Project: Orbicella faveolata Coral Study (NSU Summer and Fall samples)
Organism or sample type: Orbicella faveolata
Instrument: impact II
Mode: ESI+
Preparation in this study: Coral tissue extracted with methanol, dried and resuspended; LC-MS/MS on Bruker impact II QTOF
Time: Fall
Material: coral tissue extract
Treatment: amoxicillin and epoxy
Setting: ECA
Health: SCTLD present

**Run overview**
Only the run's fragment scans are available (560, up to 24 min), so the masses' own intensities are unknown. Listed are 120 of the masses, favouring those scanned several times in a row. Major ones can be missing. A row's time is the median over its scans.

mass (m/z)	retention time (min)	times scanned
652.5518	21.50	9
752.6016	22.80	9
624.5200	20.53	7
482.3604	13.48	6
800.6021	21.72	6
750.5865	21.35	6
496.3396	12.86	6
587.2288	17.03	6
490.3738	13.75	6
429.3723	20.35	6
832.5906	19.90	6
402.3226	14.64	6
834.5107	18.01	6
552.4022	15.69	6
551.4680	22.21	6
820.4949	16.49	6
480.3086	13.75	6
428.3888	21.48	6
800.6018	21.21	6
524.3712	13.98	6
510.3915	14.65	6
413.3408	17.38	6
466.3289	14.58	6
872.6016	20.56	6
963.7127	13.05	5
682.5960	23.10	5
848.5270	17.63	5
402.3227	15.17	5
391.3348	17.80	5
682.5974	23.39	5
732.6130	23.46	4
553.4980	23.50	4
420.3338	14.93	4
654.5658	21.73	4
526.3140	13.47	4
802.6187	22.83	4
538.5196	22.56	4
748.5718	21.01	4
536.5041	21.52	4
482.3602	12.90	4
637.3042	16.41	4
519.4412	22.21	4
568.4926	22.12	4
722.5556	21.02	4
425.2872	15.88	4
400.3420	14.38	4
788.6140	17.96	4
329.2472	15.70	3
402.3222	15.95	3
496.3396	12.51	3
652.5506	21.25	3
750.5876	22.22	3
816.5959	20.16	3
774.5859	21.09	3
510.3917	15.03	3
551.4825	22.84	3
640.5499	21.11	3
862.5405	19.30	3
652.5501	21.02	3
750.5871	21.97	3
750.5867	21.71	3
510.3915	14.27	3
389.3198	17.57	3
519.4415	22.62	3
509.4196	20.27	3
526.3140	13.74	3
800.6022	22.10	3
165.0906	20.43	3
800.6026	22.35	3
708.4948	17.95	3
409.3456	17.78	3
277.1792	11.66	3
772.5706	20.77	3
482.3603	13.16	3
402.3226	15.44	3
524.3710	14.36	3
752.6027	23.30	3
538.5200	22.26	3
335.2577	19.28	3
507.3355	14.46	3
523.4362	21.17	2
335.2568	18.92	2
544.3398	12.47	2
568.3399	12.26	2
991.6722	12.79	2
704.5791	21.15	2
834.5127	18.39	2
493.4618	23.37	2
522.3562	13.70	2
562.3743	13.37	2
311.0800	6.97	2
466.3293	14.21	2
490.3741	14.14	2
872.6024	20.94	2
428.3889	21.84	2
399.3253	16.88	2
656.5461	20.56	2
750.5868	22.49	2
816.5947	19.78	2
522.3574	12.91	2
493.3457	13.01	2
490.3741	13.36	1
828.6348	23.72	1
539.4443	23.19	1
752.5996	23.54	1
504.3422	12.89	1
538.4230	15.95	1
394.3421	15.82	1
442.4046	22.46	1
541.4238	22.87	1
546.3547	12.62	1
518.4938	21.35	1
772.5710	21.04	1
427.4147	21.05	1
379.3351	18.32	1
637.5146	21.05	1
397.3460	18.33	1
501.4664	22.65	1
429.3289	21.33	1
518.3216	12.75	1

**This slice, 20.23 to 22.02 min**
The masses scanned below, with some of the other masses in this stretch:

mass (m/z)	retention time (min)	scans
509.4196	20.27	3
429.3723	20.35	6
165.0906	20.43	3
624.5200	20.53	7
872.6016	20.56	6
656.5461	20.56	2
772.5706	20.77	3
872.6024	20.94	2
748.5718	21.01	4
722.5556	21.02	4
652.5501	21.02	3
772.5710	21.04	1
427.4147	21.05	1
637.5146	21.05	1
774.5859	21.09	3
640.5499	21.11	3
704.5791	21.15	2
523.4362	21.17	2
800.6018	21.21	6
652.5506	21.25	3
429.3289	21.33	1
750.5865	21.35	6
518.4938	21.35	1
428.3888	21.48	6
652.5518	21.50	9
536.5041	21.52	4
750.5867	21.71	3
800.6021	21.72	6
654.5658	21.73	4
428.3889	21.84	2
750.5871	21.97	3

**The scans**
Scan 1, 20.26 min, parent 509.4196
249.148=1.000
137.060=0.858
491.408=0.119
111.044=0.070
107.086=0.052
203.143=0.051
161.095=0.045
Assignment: Ion formula probably C31H57O5+.
Fragment ions:
  491.408 C31H55O4+ (loss of H2O)
  249.148 C15H21O3+
  203.143 C14H19O+
  161.095 C11H13O+
  137.060 C8H9O2+
  111.044 C6H7O2+
  107.086 C8H11+

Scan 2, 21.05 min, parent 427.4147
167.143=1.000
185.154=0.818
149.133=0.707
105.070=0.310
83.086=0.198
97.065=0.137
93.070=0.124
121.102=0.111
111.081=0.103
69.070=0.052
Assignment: Likely formula C27H54O3 ([M+H]+, ion C27H55O3+). Class: Fatty Acyls.
Fragment ions:
  185.154 C11H21O2+
  167.143 C11H19O+
  149.133 C11H17+
  121.102 C9H13+
  111.081 C7H11O+
  105.070 C8H9+
  97.065 C6H9O+
  93.070 C7H9+
  83.086 C6H11+
  69.070 C5H9+

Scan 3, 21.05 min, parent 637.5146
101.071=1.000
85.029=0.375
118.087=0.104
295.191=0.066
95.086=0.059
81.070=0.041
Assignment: Small ions: 118.087 C5H12NO2+, 101.071 C4H9N2O+, 95.086 C7H11+, 85.029 C4H5O2+. Tentative formulas, best first: C37H69N2O6+, score 0.25. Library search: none.

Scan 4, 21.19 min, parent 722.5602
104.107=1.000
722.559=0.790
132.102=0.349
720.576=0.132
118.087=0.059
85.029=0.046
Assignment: Likely formula C42H75NO8 ([M+H]+, ion C42H76NO8+). Class: Glycerolipids.
Fragment ions:
  722.559 C42H76NO8+ precursor
  132.102 C6H14NO2+
  118.087 C5H12NO2+
  104.107 C5H14NO+
  85.029 C4H5O2+

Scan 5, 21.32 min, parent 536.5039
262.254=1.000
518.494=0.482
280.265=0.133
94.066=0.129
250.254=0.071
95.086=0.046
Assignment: Likely formula C34H65NO3 ([M+H]+, ion C34H66NO3+).
Fragment ions:
  518.494 C34H64NO2+ (loss of H2O)
  280.265 C18H34NO+
  262.254 C18H32N+
  250.254 C17H32N+
  95.086 C7H11+
  94.066 C6H8N+

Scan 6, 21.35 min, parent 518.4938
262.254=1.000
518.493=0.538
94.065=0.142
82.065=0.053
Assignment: The ion is C34H64NO2+.
Fragment ions:
  518.493 C34H64NO2+ precursor
  262.254 C18H32N+
  94.065 C6H8N+
  82.065 C5H8N+

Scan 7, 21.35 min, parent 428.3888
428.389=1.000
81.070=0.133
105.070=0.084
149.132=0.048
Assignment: The ion is C29H50NO+.
Fragment ions:
  428.389 C29H50NO+ precursor
  149.132 C11H17+
  105.070 C8H9+
  81.070 C6H9+

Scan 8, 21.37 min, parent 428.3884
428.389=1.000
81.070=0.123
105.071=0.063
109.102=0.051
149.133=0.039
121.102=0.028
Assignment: The ion is C29H50NO+. A better scan would help confirm this.
Fragment ions:
  428.389 C29H50NO+ precursor
  149.133 C11H17+
  121.102 C9H13+
  109.102 C8H13+
  81.070 C6H9+

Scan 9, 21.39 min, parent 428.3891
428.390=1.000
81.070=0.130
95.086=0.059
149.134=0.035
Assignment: Ion formula probably C29H50NO+.
Fragment ions:
  428.390 C29H50NO+ precursor
  95.086 C7H11+
  81.070 C6H9+

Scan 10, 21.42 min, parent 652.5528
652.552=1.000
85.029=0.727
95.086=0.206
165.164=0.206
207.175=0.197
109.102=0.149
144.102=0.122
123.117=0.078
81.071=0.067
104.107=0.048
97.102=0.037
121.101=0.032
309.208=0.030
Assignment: Likely formula C39H74NO6 ([M]+, ion C39H74NO6+). A better scan would help confirm this.
Fragment ions:
  652.552 C39H74NO6+ precursor
  207.175 C14H23O+
  165.164 C12H21+
  144.102 C7H14NO2+
  123.117 C9H15+
  121.101 C9H13+
  109.102 C8H13+
  104.107 C5H14NO+
  97.102 C7H13+
  95.086 C7H11+
  85.029 C4H5O2+
  81.071 C6H9+

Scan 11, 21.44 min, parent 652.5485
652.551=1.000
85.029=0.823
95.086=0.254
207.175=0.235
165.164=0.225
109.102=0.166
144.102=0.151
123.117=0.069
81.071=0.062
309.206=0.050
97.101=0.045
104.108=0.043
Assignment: Likely formula C39H74NO6 ([M]+, ion C39H74NO6+). A better scan would help confirm this.
Fragment ions:
  652.551 C39H74NO6+ precursor
  309.206 C18H29O4+
  207.175 C14H23O+
  165.164 C12H21+
  144.102 C7H14NO2+
  123.117 C9H15+
  109.102 C8H13+
  104.108 C5H14NO+
  97.101 C7H13+
  95.086 C7H11+
  85.029 C4H5O2+
  81.071 C6H9+

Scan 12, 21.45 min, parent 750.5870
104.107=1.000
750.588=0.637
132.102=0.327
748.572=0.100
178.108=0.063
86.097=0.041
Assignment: Likely formula C44H79NO8 ([M+H]+, ion C44H80NO8+). Class: Glycerolipids.
Fragment ions:
  750.588 C44H80NO8+ precursor
  178.108 C7H16NO4+
  132.102 C6H14NO2+
  104.107 C5H14NO+
  86.097 C5H12N+

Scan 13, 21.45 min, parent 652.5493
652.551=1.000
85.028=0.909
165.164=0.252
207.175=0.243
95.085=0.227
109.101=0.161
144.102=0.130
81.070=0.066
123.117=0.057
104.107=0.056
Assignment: Likely formula C39H74NO6 ([M]+, ion C39H74NO6+). A better scan would help confirm this.
Fragment ions:
  652.551 C39H74NO6+ precursor
  207.175 C14H23O+
  165.164 C12H21+
  144.102 C7H14NO2+
  123.117 C9H15+
  109.101 C8H13+
  104.107 C5H14NO+
  95.085 C7H11+
  85.028 C4H5O2+
  81.070 C6H9+

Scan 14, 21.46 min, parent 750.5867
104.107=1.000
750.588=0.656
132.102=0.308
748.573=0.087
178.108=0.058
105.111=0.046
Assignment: Likely formula C44H79NO8 ([M+H]+, ion C44H80NO8+). Class: Glycerolipids.
Fragment ions:
  750.588 C44H80NO8+ precursor
  178.108 C7H16NO4+
  132.102 C6H14NO2+
  104.107 C5H14NO+

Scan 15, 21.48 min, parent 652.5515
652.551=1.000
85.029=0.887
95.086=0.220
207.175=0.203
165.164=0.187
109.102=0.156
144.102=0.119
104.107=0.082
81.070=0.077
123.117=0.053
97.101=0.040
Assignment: Likely formula C39H74NO6 ([M]+, ion C39H74NO6+). A better scan would help confirm this.
Fragment ions:
  652.551 C39H74NO6+ precursor
  207.175 C14H23O+
  165.164 C12H21+
  144.102 C7H14NO2+
  123.117 C9H15+
  109.102 C8H13+
  104.107 C5H14NO+
  97.101 C7H13+
  95.086 C7H11+
  85.029 C4H5O2+
  81.070 C6H9+

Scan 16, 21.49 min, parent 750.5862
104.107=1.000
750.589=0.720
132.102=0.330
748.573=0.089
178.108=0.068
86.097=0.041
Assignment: Likely formula C44H79NO8 ([M+H]+, ion C44H80NO8+). Class: Glycerolipids.
Fragment ions:
  750.589 C44H80NO8+ precursor
  178.108 C7H16NO4+
  132.102 C6H14NO2+
  104.107 C5H14NO+
  86.097 C5H12N+

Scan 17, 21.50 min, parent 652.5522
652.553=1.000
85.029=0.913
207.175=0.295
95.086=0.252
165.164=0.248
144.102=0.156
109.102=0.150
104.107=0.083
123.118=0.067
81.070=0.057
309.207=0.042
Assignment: Ion formula probably C39H74NO6+. A better scan would help confirm this.
Fragment ions:
  652.553 C39H74NO6+ precursor
  309.207 C18H29O4+
  207.175 C14H23O+
  165.164 C12H21+
  144.102 C7H14NO2+
  123.118 C9H15+
  109.102 C8H13+
  104.107 C5H14NO+
  95.086 C7H11+
  85.029 C4H5O2+
  81.070 C6H9+

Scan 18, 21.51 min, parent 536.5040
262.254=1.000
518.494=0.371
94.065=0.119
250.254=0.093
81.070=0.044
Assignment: Likely formula C34H65NO3 ([M+H]+, ion C34H66NO3+).
Fragment ions:
  518.494 C34H64NO2+ (loss of H2O)
  262.254 C18H32N+
  250.254 C17H32N+
  94.065 C6H8N+
  81.070 C6H9+

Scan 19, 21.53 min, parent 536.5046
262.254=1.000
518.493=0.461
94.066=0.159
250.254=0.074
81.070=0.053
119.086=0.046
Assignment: Likely formula C34H65NO3 ([M+H]+, ion C34H66NO3+).
Fragment ions:
  518.493 C34H64NO2+ (loss of H2O)
  262.254 C18H32N+
  250.254 C17H32N+
  94.066 C6H8N+
  81.070 C6H9+

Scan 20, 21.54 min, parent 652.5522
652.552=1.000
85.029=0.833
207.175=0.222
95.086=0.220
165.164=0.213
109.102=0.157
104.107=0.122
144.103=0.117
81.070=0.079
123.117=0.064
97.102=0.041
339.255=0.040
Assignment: Ion formula probably C39H74NO6+. A better scan would help confirm this.
Fragment ions:
  652.552 C39H74NO6+ precursor
  207.175 C14H23O+
  165.164 C12H21+
  144.103 C7H14NO2+
  123.117 C9H15+
  109.102 C8H13+
  104.107 C5H14NO+
  97.102 C7H13+
  95.086 C7H11+
  85.029 C4H5O2+
  81.070 C6H9+

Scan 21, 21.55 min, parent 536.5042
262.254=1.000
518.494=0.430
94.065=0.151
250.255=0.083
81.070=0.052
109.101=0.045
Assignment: Likely formula C34H65NO3 ([M+H]+, ion C34H66NO3+). Class: Sphingolipids.
Fragment ions:
  518.494 C34H64NO2+ (loss of H2O)
  262.254 C18H32N+
  109.101 C8H13+
  94.065 C6H8N+
  81.070 C6H9+

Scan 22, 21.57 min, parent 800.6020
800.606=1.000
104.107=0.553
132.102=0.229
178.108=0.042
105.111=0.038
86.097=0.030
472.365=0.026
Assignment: Ion formula probably C48H82NO8+.
Fragment ions:
  800.606 C48H82NO8+ precursor
  472.365 C26H50NO6+
  178.108 C7H16NO4+
  132.102 C6H14NO2+
  104.107 C5H14NO+
  86.097 C5H12N+

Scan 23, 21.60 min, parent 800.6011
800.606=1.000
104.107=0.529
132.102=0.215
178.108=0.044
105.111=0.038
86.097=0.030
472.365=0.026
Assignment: Ion formula probably C48H82NO8+.
Fragment ions:
  800.606 C48H82NO8+ precursor
  472.365 C26H50NO6+
  178.108 C7H16NO4+
  132.102 C6H14NO2+
  104.107 C5H14NO+
  86.097 C5H12N+

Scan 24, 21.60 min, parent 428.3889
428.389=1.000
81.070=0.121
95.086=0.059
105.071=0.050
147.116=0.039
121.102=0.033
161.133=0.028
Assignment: The ion is C29H50NO+. A better scan would help confirm this.
Fragment ions:
  428.389 C29H50NO+ precursor
  161.133 C12H17+
  147.116 C11H15+
  121.102 C9H13+
  105.071 C8H9+
  95.086 C7H11+
  81.070 C6H9+

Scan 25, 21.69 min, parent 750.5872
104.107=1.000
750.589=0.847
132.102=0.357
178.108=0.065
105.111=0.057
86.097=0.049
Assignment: The ion is C44H80NO8+. Class: Glycerolipids.
Fragment ions:
  750.589 C44H80NO8+ precursor
  178.108 C7H16NO4+
  132.102 C6H14NO2+
  104.107 C5H14NO+
  86.097 C5H12N+

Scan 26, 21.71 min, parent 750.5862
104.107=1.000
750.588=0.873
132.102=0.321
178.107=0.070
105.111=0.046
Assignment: The ion is C44H80NO8+. Class: Glycerolipids.
Fragment ions:
  750.588 C44H80NO8+ precursor
  178.107 C7H16NO4+
  132.102 C6H14NO2+
  104.107 C5H14NO+

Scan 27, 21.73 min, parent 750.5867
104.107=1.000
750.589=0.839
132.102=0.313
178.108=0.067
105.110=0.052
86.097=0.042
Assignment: The ion is C44H80NO8+. Class: Glycerolipids.
Fragment ions:
  750.589 C44H80NO8+ precursor
  178.108 C7H16NO4+
  132.102 C6H14NO2+
  104.107 C5H14NO+
  86.097 C5H12N+

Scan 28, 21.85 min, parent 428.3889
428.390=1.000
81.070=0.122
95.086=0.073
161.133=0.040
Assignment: The ion is C29H50NO+.
Fragment ions:
  428.390 C29H50NO+ precursor
  161.133 C12H17+
  95.086 C7H11+
  81.070 C6H9+

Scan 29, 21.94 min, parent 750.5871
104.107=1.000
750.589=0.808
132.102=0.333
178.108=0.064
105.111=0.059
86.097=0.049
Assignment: The ion is C44H80NO8+. Class: Glycerolipids.
Fragment ions:
  750.589 C44H80NO8+ precursor
  178.108 C7H16NO4+
  132.102 C6H14NO2+
  104.107 C5H14NO+
  86.097 C5H12N+

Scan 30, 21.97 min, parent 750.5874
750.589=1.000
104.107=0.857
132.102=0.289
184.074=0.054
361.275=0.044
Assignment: The ion is C44H80NO8+. Class: Glycerolipids.
Fragment ions:
  750.589 C44H80NO8+ precursor
  361.275 C23H37O3+
  132.102 C6H14NO2+
  104.107 C5H14NO+

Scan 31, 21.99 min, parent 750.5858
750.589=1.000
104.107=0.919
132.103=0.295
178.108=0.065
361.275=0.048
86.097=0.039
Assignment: The ion is C44H80NO8+. Class: Glycerolipids.
Fragment ions:
  750.589 C44H80NO8+ precursor
  361.275 C23H37O3+
  132.103 C6H14NO2+
  104.107 C5H14NO+
  86.097 C5H12N+

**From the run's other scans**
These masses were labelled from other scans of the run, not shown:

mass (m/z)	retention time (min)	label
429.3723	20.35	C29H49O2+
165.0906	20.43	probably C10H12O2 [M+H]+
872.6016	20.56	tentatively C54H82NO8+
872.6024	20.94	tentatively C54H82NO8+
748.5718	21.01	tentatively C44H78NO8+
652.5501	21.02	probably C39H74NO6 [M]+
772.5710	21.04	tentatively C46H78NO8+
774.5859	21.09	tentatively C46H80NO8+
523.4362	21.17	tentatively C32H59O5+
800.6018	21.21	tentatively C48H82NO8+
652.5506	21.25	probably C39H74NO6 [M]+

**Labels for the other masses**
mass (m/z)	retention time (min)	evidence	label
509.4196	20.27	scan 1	tentatively C31H57O5+
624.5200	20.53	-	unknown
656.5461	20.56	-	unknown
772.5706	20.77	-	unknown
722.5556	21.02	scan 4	probably C42H75NO8 [M+H]+
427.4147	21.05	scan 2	probably C27H54O3 [M+H]+
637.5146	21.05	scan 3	unknown
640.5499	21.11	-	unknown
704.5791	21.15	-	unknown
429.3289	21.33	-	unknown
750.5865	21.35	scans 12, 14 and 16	probably C44H79NO8 [M+H]+
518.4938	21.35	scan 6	C34H64NO2+
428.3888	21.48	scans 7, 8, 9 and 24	C29H50NO+
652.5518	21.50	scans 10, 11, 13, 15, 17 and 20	probably C39H74NO6 [M]+
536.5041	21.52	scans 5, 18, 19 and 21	probably C34H65NO3 [M+H]+
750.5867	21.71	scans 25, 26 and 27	C44H80NO8+
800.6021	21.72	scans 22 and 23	tentatively C48H82NO8+
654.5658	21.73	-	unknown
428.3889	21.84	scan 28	C29H50NO+
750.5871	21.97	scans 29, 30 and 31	C44H80NO8+